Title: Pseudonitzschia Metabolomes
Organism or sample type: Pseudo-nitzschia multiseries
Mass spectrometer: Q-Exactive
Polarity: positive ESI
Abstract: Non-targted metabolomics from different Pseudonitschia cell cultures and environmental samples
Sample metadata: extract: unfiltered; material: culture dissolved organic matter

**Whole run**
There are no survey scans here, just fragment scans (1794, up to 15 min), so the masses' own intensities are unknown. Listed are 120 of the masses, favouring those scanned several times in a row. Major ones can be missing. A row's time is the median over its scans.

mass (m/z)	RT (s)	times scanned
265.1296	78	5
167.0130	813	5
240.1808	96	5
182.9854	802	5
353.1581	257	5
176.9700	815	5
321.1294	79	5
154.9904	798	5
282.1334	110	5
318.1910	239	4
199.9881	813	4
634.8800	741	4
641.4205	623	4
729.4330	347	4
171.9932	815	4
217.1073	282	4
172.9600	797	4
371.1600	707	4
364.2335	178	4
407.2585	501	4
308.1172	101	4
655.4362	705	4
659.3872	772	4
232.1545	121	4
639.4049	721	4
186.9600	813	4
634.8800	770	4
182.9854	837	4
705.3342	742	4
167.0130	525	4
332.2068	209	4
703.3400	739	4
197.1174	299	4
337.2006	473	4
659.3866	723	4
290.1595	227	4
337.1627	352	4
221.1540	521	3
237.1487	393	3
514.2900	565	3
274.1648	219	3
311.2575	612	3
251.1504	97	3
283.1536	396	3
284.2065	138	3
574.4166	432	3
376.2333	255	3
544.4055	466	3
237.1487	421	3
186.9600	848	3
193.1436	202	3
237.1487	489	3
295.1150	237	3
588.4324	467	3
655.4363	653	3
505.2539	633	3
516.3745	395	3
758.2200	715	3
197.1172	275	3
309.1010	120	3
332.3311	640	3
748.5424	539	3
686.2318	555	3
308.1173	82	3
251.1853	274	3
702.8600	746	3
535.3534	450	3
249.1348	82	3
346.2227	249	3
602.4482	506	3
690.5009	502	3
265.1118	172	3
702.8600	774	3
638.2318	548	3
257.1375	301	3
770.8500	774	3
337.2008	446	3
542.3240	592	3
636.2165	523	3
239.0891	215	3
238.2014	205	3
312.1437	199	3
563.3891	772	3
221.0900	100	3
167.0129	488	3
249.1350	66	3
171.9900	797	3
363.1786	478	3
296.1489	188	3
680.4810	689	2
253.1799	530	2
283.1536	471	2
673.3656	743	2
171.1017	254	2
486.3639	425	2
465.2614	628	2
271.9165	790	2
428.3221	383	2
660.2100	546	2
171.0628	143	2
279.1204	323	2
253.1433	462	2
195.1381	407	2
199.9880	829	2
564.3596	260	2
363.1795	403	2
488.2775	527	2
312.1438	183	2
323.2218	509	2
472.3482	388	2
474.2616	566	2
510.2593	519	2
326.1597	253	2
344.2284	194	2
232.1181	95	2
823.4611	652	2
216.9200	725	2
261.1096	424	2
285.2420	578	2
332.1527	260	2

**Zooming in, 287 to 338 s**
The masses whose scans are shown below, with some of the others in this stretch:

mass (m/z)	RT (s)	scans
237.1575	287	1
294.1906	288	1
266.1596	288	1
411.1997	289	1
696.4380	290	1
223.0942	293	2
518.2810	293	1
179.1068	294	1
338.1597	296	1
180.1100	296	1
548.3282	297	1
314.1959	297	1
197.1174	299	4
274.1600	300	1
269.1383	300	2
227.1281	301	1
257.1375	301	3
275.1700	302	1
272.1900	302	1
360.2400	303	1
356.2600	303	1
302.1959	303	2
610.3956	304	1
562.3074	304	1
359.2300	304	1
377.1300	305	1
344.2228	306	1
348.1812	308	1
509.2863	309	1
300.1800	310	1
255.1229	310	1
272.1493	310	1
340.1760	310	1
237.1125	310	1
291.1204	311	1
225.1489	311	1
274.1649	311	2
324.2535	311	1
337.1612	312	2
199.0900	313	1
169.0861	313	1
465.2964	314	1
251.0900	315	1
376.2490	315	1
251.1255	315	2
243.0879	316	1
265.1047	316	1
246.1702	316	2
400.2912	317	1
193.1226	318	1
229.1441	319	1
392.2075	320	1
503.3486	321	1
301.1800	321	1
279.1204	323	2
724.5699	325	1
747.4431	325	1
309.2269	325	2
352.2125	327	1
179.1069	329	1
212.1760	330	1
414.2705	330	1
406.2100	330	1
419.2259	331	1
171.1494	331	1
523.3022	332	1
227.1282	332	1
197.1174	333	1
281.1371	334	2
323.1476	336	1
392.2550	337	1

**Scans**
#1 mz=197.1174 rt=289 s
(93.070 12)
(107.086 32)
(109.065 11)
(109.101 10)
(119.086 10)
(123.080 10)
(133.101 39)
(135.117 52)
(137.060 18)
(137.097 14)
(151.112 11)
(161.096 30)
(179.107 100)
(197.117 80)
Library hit: Loliolide; C11H16O3; [M+H]+; O1C(=O)C=C2C(C)(C)CC(O)CC12C.

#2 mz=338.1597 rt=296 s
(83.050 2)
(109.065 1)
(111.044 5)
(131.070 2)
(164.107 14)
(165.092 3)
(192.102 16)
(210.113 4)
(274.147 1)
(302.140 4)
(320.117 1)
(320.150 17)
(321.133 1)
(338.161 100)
Assigned product ions: 320.150 C17H22NO5+, 302.140 C17H20NO4+, 210.113 C11H16NO3+, 192.102 C11H14NO2+, 164.107 C10H14NO+, 111.044 C6H7O2+. Ion formula C17H24NO6+; adduct and structure open. Confidence 0.99.

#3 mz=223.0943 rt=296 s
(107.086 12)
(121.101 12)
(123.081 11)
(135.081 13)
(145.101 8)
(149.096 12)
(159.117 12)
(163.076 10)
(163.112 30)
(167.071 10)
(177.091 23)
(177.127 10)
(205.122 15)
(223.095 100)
Best ion formula, uncertain: C10H16NaO4+. Confidence 0.68.

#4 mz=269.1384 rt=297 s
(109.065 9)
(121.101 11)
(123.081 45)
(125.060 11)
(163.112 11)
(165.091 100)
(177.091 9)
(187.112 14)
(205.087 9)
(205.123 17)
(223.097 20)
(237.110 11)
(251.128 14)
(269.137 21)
Assigned product ions: 223.097 C12H15O4+, 165.091 C10H13O2+, 123.081 C8H11O+. Ion formula C14H21O5+; adduct and structure open. Confidence 1.00.

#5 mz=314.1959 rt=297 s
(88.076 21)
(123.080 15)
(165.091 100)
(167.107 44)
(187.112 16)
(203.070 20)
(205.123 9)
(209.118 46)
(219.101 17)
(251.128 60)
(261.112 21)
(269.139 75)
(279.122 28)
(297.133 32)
Assigned ions: 269.139 C14H21O5+, 165.091 C10H13O2+. Ion formula C16H28NO5+; adduct and structure open. Confidence 0.91.

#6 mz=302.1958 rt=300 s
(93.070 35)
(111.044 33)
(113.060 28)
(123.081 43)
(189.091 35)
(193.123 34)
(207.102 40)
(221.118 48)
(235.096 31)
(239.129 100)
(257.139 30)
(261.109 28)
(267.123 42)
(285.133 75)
Assigned ions: 239.129 C13H19O4+, 221.118 C13H17O3+. Ion formula C15H28NO5+; adduct and structure open. Confidence 0.94.

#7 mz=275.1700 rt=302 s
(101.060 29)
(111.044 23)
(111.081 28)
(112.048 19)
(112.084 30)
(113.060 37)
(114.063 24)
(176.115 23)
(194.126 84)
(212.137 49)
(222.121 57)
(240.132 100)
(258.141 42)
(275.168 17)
No annotation.

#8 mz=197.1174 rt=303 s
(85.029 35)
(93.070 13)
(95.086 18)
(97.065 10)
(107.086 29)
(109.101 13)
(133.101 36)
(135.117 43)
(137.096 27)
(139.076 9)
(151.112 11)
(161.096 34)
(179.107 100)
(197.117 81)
The precursor loses H2O (water) to 179.107, H4O2 (two waters) to 161.096. C11H16O3, seen as [M+H]+. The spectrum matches Loliolide, CC1(C)CC(O)CC2(C)OC(=O)C=C12 (MSI level 2).

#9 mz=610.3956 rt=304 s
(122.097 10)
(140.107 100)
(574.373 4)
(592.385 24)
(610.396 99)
Peaks explained: 592.385 C33H54NO8+, 574.373 C33H52NO7+, 140.107 C8H14NO+, 122.097 C8H12N+. Best ion formula, uncertain: C33H56NO9+. Confidence 0.58.

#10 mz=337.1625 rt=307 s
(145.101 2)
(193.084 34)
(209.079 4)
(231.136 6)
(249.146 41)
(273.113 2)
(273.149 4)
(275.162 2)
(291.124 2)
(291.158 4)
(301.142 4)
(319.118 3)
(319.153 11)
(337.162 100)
Best ion formula, uncertain: C16H26NaO6+. A better scan would help confirm this. Confidence 0.71.

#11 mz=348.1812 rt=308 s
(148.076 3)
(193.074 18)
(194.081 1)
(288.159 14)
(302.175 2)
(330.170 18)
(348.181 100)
Peaks explained: 330.170 C19H24NO4+, 302.175 C18H24NO3+, 288.159 C17H22NO3+, 194.081 C10H12NO3+, 148.076 C9H10NO+. Ion C19H26NO5+, likely [M+H]+ of C19H25NO5; structure open. Confidence 0.77.

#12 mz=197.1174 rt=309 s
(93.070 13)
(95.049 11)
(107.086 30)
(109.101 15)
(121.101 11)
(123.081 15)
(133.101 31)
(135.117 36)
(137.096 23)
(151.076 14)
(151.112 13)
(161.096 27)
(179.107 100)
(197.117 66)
Fragment formulas: 179.107 C11H15O2+, 135.117 C10H15+. [M+H]+ of Loliolide (C11H16O3); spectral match. CC1(C)CC(O)CC2(C)OC(=O)C=C12

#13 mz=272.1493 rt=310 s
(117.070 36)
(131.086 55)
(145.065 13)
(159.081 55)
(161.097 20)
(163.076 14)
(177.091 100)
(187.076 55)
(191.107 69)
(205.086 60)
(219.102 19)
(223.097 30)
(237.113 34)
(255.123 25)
Assigned ions: 205.086 C12H13O3+, 191.107 C12H15O2+, 177.091 C11H13O2+. Ion C13H22NO5+, likely [M+NH4]+ of C13H18O5; structure open. Confidence 1.00.

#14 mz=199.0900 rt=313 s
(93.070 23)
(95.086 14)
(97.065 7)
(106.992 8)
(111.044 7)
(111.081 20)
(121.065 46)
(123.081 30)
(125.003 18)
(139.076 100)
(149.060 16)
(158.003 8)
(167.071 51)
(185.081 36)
Fragments with one fitting formula: 123.081 C8H11O+, 121.065 C8H9O+, 111.081 C7H11O+, 95.086 C7H11+, 93.070 C7H9+.

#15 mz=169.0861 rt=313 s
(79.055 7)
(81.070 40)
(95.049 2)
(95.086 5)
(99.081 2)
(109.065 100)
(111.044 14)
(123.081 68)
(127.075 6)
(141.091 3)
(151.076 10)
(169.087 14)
Fragments: 123.081 C8H11O+, 111.044 C6H7O2+, 109.065 C7H9O+, 81.070 C6H9+. Ion formula C9H13O3+; adduct and structure open. Confidence 1.00.

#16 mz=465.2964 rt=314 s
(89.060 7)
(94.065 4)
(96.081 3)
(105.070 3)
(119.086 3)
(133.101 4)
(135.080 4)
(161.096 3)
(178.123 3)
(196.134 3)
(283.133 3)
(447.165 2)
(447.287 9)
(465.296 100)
Assigned product ions: 447.287 C25H39N2O5+, 94.065 C6H8N+. Best ion formula, uncertain: C25H41N2O6+. Confidence 0.59.

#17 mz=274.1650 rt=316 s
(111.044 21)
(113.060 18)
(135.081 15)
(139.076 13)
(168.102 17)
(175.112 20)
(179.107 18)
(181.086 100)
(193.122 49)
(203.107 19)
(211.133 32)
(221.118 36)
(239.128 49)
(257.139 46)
Fragment formulas: 239.128 C13H19O4+, 193.122 C12H17O2+, 181.086 C10H13O3+. Ion C13H24NO5+, likely [M+NH4]+ of C13H20O5; structure open. Confidence 0.99.

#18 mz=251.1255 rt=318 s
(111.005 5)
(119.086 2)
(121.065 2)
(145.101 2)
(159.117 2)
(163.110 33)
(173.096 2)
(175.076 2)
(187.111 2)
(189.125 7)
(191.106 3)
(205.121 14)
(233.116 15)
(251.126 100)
Fragments: 233.116 C12H18NaO3+, 205.121 C11H18NaO2+, 163.110 C9H16NaO+. Ion C12H20NaO4+, likely [M+Na]+ of C12H20O4; structure open. Confidence 0.80.

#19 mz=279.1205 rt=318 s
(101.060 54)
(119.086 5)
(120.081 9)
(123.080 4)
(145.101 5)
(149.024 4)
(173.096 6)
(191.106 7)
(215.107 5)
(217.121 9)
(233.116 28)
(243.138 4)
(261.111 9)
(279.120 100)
Ranked ion formulas (unconfirmed): C13H20NaO5+ 0.17. Mass differences fit H2O to 261.111, CH2O2 to 233.116. Fragments with one fitting formula: 120.081 C8H10N+, 119.086 C9H11+, 101.060 C5H9O2+.

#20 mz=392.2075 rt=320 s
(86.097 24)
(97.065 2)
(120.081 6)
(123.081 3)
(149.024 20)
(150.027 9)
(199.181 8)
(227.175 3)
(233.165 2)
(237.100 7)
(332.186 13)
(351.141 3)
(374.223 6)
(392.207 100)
Assigned product ions: 332.186 C19H26NO4+, 149.024 C8H5O3+, 86.097 C5H12N+. Best ion formula, uncertain: C21H30NO6+. Confidence 0.51.

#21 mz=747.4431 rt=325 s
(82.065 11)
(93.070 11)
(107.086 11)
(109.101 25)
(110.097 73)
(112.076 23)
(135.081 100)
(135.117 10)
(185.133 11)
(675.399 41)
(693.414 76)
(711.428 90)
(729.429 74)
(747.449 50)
Peaks explained: 693.414 C40H57N2O8+, 675.399 C40H55N2O7+, 135.081 C9H11O+, 110.097 C7H12N+. Ion C40H63N2O11+, likely [M+H]+ of C40H62N2O11; structure open. Confidence 0.75.

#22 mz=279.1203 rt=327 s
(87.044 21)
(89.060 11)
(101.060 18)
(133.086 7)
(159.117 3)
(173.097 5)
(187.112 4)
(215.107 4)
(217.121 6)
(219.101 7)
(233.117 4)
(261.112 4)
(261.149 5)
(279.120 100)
Best ion formula, uncertain: C13H20NaO5+. A better scan would help confirm this. Confidence 0.79.

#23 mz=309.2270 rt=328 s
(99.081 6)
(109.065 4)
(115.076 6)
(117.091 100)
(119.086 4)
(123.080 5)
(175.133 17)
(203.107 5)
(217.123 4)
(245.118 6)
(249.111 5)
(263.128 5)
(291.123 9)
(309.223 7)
Assigned ions: 175.133 C9H19O3+, 123.080 C8H11O+, 117.091 C6H13O2+, 115.076 C6H11O2+, 109.065 C7H9O+, 99.081 C6H11O+. Tentatively PPG (5), CC(O)COC(C)COC(C)COC(C)COC(C)CO or a related isomer (C15H32O6, [M+H]+). Confidence 0.54.

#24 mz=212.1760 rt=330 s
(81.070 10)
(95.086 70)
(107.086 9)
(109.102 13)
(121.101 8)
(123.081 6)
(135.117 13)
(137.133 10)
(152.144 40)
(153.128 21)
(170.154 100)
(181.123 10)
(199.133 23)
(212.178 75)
Ranked ion formulas (unconfirmed): C11H22N3O+ 0.50. Fragments with one fitting formula: 170.154 C10H20NO+, 153.128 C10H17O+, 152.144 C10H18N+, 109.102 C8H13+, 95.086 C7H11+.

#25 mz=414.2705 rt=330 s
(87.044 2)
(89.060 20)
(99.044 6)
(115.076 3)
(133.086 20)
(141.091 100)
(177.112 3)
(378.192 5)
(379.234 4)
Assigned product ions: 141.091 C8H13O2+, 89.060 C4H9O2+. Ion C18H40NO9+, likely [M+NH4]+ of C18H36O9; structure open. Confidence 0.95.

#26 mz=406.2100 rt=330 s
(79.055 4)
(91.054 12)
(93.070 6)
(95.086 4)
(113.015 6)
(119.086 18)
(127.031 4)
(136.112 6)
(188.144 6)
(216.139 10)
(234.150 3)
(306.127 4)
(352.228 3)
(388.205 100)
Fragments with one fitting formula: 136.112 C9H14N+, 119.086 C9H11+, 93.070 C7H9+, 91.054 C7H7+.

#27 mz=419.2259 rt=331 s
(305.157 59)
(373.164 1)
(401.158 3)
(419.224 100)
Elutes with scan 25, and the two masses fit one molecule, C18H36O9, as [M+NH4]+ there and [M+Na]+ here. So this ion is probably C18H36NaO9+.
Structure candidates for C18H36O9 [M+Na]+, most likely first: O=C(O)CCCCCOCCOCCOCCOCCOCCOCCO: 0.48 | CCCCOCCOCCOCCOCCOCCOCCOCC(=O)O: 0.03 | other: 0.49

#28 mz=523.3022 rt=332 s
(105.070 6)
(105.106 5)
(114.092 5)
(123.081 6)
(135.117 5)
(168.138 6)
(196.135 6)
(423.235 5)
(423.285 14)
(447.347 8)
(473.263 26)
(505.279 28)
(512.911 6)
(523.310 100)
Fragments with one fitting formula: 168.138 C10H18NO+, 135.117 C10H15+, 123.081 C8H11O+, 114.092 C6H12NO+, 105.070 C8H9+.

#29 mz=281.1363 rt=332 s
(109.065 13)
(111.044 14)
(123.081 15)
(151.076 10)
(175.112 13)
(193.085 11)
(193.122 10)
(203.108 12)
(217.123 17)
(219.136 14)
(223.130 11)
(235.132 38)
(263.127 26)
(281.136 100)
Mass differences fit CH2O2 to 235.132. Fragments with one fitting formula: 123.081 C8H11O+, 111.044 C6H7O2+, 109.065 C7H9O+.

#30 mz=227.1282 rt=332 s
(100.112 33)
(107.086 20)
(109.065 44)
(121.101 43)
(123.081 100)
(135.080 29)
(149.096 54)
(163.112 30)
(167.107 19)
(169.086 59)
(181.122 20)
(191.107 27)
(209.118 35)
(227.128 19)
Fragments: 169.086 C9H13O3+, 149.096 C10H13O+, 123.081 C8H11O+. Ion C12H19O4+, likely [M+H]+ of C12H18O4; structure open. Confidence 0.84.

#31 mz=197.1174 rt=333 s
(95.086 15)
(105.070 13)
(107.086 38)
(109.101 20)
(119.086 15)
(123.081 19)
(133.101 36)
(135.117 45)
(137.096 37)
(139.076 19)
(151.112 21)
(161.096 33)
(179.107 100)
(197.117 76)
Fragment formulas: 179.107 C11H15O2+, 137.096 C9H13O+, 135.117 C10H15+, 107.086 C8H11+. [M+H]+ of C11H16O3; best candidate, uncertain: Loliolide, CC1(C)CC(O)CC2(C)OC(=O)C=C12. Confidence 0.65.
Structure candidates for C11H16O3 [M+H]+, most likely first: Loliolide, CC1(C)CC(O)CC2(C)OC(=O)C=C12: 0.65 | other: 0.35

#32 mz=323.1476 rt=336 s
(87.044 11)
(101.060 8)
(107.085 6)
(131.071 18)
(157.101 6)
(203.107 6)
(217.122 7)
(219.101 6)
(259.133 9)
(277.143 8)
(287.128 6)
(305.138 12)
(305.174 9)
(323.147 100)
Ranked ion formulas (unconfirmed): C17H23O6+ 0.85. Top candidate: [M+H]+ of C17H22O6. If C17H23O6+: fragment formulas: 305.138 C17H21O5+, 131.071 C6H11O3+, 87.044 C4H7O2+. Mass differences fit H2O to 305.138, CH2O2 to 277.143.

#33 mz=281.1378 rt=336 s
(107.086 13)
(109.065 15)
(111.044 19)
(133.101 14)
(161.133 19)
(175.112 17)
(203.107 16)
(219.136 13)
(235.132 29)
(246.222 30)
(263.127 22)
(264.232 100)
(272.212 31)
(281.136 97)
Mass differences fit H2O to 263.127, CH2O2 to 235.132. Fragments with one fitting formula: 161.133 C12H17+, 133.101 C10H13+, 111.044 C6H7O2+, 109.065 C7H9O+, 107.086 C8H11+.

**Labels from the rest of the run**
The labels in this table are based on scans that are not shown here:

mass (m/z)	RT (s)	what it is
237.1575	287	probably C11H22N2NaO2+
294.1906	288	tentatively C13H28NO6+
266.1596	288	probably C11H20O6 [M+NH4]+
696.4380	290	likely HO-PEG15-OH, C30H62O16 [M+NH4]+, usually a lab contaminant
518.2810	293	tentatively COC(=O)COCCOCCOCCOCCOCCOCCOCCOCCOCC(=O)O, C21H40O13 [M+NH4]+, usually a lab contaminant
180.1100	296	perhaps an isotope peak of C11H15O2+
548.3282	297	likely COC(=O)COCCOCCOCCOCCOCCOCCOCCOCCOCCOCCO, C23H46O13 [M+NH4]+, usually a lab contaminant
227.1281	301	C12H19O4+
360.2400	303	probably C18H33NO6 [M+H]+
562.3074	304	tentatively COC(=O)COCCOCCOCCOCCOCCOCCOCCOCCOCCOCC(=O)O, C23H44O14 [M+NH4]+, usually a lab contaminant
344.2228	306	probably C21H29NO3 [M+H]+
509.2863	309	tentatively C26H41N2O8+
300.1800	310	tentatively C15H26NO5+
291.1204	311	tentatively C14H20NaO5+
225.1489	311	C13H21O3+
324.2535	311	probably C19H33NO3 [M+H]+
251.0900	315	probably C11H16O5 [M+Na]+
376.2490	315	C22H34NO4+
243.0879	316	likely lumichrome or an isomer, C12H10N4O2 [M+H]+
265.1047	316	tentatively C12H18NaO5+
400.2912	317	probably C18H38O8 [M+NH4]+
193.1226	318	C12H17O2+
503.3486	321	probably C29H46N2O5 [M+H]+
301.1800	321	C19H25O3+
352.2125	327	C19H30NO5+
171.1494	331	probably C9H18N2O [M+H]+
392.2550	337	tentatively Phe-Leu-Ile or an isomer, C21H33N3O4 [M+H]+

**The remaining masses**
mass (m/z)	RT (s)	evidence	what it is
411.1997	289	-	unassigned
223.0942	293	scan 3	tentatively C10H16NaO4+
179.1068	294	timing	probably [M+H-H2O]+ of the molecule that gives 197.1174 (putatively Loliolide)
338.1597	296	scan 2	C17H24NO6+
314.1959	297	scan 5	C16H28NO5+
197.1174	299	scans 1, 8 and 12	putatively Loliolide, C11H16O3 [M+H]+
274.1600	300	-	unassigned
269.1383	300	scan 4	C14H21O5+
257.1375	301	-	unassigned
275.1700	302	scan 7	unassigned
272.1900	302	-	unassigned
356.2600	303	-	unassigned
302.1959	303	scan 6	C15H28NO5+
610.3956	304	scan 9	tentatively C33H56NO9+
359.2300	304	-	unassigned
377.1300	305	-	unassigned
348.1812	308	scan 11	probably C19H25NO5 [M+H]+
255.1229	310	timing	probably [M+H]+ of the molecule that gives 272.1493 (C13H18O5)
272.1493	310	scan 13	probably C13H18O5 [M+NH4]+
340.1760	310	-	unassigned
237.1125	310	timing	probably [M+H-H2O]+ of the molecule that gives 272.1493 (C13H18O5)
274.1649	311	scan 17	probably C13H20O5 [M+NH4]+
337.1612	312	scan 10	tentatively C16H26NaO6+
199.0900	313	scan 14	unassigned
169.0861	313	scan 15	C9H13O3+
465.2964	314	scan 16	tentatively C25H41N2O6+
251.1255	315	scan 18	probably C12H20O4 [M+Na]+
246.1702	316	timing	probably [M+NH4]+ of the molecule that gives 251.1255 (C12H20O4)
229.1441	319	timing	probably [M+H]+ of the molecule that gives 251.1255 (C12H20O4)
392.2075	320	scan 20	tentatively C21H30NO6+
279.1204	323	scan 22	tentatively C13H20NaO5+
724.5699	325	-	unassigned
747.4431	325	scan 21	probably C40H62N2O11 [M+H]+
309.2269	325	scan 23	tentatively PPG (5) or an isomer, C15H32O6 [M+H]+, usually a lab contaminant
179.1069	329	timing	probably [M+H-H2O]+ of the molecule that gives 197.1174 (tentatively Loliolide)
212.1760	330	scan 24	unassigned
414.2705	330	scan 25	probably C18H36O9 [M+NH4]+
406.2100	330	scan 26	unassigned
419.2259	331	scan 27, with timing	probably [M+Na]+ of the molecule that gives 414.2705 (C18H36O9)
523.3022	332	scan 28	unassigned
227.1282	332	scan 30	probably C12H18O4 [M+H]+
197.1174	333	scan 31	tentatively Loliolide, C11H16O3 [M+H]+
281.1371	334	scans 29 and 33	unassigned
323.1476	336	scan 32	unassigned

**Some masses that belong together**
- At 299 s, 2 masses probably come from one molecule, putatively Loliolide (C11H16O3): 197.1174 [M+H]+ and 179.1068 [M+H-H2O]+.
- At 310 s, 3 masses probably come from one molecule, C13H18O5: 272.1493 [M+NH4]+, 255.1229 [M+H]+ and 237.1125 [M+H-H2O]+.
- At 315 s, 3 masses probably come from one molecule, C12H20O4: 251.1255 [M+Na]+, 229.1441 [M+H]+ and 246.1702 [M+NH4]+.
- At 330 s, 2 masses probably come from one molecule, C18H36O9: 414.2705 [M+NH4]+ and 419.2259 [M+Na]+.
- At 333 s, 2 masses probably come from one molecule, tentatively Loliolide (C11H16O3): 197.1174 [M+H]+ and 179.1069 [M+H-H2O]+.